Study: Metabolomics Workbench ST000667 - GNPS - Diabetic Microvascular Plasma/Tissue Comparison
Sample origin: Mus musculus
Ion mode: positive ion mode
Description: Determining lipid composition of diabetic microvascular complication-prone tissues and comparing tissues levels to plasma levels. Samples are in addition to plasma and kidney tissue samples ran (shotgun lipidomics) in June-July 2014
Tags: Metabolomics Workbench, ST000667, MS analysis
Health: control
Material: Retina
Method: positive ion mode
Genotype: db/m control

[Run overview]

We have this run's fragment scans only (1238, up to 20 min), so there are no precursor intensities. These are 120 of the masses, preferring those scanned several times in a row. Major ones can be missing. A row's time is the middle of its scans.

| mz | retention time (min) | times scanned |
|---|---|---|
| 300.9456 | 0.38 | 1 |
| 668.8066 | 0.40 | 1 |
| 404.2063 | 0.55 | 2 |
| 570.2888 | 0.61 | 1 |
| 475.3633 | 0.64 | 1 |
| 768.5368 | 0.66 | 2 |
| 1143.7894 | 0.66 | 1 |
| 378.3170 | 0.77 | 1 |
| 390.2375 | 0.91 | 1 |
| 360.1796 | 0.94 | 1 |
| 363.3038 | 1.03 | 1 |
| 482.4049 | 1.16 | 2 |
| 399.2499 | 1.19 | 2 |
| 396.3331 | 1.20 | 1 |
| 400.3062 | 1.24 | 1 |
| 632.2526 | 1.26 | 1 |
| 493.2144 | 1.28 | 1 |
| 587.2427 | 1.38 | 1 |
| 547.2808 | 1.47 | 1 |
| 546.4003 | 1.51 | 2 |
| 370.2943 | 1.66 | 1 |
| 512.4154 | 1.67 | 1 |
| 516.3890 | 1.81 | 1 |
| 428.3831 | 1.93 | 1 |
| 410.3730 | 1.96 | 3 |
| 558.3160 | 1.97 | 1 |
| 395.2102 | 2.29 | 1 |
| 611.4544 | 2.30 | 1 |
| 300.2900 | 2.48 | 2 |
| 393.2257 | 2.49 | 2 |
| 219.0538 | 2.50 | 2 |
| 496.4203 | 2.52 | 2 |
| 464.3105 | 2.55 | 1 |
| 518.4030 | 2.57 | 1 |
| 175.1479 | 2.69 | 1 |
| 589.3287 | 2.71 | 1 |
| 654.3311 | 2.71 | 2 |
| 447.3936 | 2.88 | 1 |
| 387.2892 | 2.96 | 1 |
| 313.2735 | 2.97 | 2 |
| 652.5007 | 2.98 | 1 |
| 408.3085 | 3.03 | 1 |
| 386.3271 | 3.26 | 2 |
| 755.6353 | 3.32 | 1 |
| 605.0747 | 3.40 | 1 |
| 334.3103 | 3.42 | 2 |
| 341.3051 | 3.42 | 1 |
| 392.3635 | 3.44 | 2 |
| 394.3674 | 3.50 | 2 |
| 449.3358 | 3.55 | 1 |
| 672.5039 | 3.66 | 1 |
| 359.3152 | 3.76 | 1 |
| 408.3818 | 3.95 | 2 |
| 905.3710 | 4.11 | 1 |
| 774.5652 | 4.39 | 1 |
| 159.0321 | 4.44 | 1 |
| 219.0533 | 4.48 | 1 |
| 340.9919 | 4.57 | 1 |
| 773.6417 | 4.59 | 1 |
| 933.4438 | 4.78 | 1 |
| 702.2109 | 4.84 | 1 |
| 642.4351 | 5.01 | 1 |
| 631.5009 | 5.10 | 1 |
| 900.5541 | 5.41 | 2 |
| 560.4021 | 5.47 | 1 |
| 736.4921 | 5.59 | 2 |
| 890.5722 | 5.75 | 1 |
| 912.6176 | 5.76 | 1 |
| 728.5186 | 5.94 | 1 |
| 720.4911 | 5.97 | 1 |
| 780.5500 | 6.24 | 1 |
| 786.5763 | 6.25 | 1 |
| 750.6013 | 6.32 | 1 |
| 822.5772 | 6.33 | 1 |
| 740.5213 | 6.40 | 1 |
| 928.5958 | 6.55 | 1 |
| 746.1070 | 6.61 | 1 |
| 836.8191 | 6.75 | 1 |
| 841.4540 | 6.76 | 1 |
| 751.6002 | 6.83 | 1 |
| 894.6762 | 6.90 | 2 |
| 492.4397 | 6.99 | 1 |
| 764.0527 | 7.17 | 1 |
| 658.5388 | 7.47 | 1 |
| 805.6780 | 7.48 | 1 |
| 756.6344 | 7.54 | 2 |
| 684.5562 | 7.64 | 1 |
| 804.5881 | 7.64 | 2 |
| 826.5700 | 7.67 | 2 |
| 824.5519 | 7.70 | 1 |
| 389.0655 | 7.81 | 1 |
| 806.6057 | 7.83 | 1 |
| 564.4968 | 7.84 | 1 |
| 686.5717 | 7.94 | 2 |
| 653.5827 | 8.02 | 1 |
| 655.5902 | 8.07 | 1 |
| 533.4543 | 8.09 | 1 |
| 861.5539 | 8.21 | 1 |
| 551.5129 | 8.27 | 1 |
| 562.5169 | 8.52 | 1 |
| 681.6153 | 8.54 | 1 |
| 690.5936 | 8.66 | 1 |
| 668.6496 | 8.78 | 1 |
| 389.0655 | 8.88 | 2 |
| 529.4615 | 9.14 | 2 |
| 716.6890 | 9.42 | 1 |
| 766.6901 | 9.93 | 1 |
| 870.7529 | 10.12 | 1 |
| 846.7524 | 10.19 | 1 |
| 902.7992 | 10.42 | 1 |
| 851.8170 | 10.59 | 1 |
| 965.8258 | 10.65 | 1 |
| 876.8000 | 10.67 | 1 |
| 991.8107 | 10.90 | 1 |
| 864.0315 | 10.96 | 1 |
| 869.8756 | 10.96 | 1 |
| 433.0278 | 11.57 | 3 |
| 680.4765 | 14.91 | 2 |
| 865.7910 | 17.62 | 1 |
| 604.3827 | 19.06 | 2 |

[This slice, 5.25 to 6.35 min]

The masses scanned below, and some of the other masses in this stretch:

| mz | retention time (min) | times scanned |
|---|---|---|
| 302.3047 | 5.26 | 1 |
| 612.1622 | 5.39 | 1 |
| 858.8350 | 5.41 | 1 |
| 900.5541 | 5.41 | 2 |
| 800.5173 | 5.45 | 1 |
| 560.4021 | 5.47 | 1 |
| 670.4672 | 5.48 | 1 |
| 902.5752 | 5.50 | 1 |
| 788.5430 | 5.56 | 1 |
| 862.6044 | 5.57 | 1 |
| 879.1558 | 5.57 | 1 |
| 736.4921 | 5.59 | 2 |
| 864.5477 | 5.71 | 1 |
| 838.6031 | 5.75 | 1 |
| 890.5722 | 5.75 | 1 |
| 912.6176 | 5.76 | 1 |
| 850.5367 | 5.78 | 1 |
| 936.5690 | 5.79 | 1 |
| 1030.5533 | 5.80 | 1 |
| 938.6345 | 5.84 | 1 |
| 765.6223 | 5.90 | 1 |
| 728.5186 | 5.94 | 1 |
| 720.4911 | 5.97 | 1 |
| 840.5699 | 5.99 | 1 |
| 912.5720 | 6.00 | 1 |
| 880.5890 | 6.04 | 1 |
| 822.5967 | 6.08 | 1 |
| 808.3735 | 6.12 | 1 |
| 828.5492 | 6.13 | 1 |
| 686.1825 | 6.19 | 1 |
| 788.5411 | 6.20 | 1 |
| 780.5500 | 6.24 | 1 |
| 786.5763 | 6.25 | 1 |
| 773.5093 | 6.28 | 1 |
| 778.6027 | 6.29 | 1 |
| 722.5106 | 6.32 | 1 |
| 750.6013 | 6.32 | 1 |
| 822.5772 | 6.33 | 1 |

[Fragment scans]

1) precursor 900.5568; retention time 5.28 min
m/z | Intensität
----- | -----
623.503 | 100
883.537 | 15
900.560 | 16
Likely formula C47H79O13P ([M+NH4]+, ion C47H83NO13P+). Class: Glycerophospholipids.
Annotated peaks: m/z 883.537 C47H80O13P+ loss of NH3; m/z 900.560 precursor

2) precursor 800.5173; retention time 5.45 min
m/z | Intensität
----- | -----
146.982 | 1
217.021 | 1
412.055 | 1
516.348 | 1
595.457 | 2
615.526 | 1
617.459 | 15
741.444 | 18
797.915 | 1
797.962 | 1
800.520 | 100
A weak lead: PC 36:6, C44H76NO8P, [M+Na]+. This scan alone may not settle the call.
Annotated peaks: m/z 146.982 C2H5NaO4P+; m/z 617.459 C41H61O4+; m/z 741.444 C41H67NaO8P+ loss of C3H9N; m/z 800.520 precursor

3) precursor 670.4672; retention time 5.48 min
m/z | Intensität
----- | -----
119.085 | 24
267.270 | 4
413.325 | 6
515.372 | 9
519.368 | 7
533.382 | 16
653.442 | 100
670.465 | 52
Tentative composition C40H64NO7+.
Annotated peaks: m/z 119.085 C9H11+; m/z 413.325 C24H45O5+; m/z 515.372 C32H51O5+; m/z 519.368 C31H51O6+; m/z 533.382 C32H53O6+; m/z 653.442 C40H61O7+ loss of NH3; m/z 670.465 precursor

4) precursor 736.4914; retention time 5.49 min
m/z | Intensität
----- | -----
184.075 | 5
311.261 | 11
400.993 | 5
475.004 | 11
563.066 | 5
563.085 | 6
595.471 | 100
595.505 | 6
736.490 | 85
Lipid: PE 36:6 (C41H70NO8P, [M+H]+).
Annotated peaks: m/z 311.261 C22H33N+•; m/z 736.490 precursor

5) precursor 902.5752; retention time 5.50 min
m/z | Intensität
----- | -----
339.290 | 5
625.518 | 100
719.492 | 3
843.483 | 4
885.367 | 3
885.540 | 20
PI 38:5, C47H81O13P, [M+NH4]+; phosphatidylinositol by its class-specific fragments.
Annotated peaks: m/z 339.290 C21H39O3+

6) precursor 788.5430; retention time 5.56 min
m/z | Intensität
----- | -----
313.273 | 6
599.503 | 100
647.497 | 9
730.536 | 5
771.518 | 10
Fragments are those of a phosphatidylglycerol (or its isomer BMP). Mass fits PG 36:4, C42H75O10P, as [M+NH4]+.
Annotated peaks: m/z 313.273 C19H37O3+; m/z 599.503 C39H67O4+; m/z 730.536 C40H77NO8P+ loss of C2H2O2; m/z 771.518 C42H76O10P+ loss of NH3

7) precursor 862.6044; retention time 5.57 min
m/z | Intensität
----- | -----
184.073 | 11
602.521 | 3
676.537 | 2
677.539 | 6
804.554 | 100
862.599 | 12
Tentative composition C46H86NO13+. The selected precursor is its M+2 isotope peak.

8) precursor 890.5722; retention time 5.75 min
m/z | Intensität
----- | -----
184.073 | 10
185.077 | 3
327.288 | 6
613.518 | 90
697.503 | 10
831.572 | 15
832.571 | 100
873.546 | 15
Ion formula C46H85NO13P+; adduct and structure open. Class: Glycerophospholipids.
Annotated peaks: m/z 184.073 C5H15NO4P+; m/z 613.518 C40H69O4+; m/z 832.571 C44H83NO11P+ loss of C2H2O2; m/z 873.546 C46H82O13P+ loss of NH3

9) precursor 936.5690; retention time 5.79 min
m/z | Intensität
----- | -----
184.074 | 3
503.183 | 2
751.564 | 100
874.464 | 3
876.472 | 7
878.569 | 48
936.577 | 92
Tentative composition C54H83NO10P+.

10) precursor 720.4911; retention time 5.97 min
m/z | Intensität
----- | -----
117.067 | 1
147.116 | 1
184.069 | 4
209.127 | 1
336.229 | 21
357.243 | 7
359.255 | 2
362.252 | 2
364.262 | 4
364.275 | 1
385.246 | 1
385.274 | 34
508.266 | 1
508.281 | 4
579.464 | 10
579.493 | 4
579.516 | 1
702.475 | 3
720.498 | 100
Ion formula C41H71NO7P+; adduct and structure open. Class: Glycerophospholipids.
Annotated peaks: m/z 336.229 C16H35NO4P+; m/z 357.243 C23H33O3+; m/z 364.262 C18H39NO4P+; m/z 385.274 C25H37O3+; m/z 508.281 C27H43NO6P+; m/z 579.493 C36H68O3P+; m/z 720.498 precursor

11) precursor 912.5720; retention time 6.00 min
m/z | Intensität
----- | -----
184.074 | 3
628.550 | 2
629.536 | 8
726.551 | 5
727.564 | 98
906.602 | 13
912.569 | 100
Fragments are those of a phosphatidylserine. Mass fits PS 46:10, C52H82NO10P, as [M+H]+.
Annotated peaks: m/z 629.536 C37H73O7+; m/z 912.569 precursor

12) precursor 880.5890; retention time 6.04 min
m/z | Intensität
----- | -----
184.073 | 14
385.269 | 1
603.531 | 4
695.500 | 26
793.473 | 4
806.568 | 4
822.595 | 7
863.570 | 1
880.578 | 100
Ion formula C45H87NO13P+; adduct and structure open. Class: Glycerophospholipids. This scan alone may not settle the call.
Annotated peaks: m/z 184.073 C5H15NO4P+; m/z 695.500 C39H69NO9+•

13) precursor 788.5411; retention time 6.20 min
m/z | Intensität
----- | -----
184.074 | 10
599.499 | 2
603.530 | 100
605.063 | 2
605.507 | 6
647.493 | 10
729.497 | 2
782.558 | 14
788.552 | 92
Ion formula C42H79NO10P+; adduct and structure open. Class: Glycerophospholipids.
Annotated peaks: m/z 184.074 C5H15NO4P+; m/z 605.507 C38H70O3P+; m/z 788.552 precursor

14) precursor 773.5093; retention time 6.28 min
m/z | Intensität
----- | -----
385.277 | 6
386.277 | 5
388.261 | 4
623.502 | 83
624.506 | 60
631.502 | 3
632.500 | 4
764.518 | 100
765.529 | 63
Tentative composition C45H74O8P+. This ion alone may not settle the call.

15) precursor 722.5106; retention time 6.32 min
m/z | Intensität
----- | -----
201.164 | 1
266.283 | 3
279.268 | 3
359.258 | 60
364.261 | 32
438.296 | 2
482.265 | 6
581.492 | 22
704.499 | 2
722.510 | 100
Likely formula C41H72NO7P ([M+H]+, ion C41H73NO7P+). Class: Glycerophospholipids.
Annotated peaks: m/z 266.283 C18H36N+; m/z 279.268 C19H35O+; m/z 359.258 C23H35O3+; m/z 364.261 C18H39NO4P+; m/z 482.265 C25H41NO6P+; m/z 722.510 precursor

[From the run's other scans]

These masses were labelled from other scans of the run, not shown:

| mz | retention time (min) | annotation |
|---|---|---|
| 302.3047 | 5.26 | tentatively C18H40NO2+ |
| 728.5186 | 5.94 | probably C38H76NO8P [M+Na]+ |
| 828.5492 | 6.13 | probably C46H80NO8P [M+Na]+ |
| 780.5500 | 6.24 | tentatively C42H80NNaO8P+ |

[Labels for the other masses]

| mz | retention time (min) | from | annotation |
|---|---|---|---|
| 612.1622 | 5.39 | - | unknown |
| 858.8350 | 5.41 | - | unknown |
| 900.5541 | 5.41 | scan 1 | probably C47H79O13P [M+NH4]+ |
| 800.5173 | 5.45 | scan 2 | tentatively PC 36:6, C44H76NO8P [M+Na]+ |
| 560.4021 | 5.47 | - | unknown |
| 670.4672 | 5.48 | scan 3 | tentatively C40H64NO7+ |
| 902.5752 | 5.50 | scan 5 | PI 38:5, C47H81O13P [M+NH4]+ |
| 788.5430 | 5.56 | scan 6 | PG 36:4 or its isomer BMP, C42H75O10P [M+NH4]+ |
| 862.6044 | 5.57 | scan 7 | perhaps an isotope peak of C46H86NO13+ |
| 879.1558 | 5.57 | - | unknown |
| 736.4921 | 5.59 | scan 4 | PE 36:6, C41H70NO8P [M+H]+ |
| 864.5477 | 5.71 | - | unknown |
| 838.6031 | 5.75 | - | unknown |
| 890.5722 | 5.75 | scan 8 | C46H85NO13P+ |
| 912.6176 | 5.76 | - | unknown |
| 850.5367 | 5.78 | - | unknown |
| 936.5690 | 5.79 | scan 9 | tentatively C54H83NO10P+ |
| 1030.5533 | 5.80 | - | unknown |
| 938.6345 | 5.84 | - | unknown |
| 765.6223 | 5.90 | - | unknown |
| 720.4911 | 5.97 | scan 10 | C41H71NO7P+ |
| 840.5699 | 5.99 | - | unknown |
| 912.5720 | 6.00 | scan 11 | PS 46:10, C52H82NO10P [M+H]+ |
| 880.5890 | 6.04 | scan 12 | probably C45H87NO13P+ |
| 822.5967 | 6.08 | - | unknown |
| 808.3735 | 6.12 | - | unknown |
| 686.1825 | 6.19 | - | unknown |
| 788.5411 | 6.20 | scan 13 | C42H79NO10P+ |
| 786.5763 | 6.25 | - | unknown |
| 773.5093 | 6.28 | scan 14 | tentatively C45H74O8P+ |
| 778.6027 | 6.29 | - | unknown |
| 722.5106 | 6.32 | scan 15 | probably C41H72NO7P [M+H]+ |
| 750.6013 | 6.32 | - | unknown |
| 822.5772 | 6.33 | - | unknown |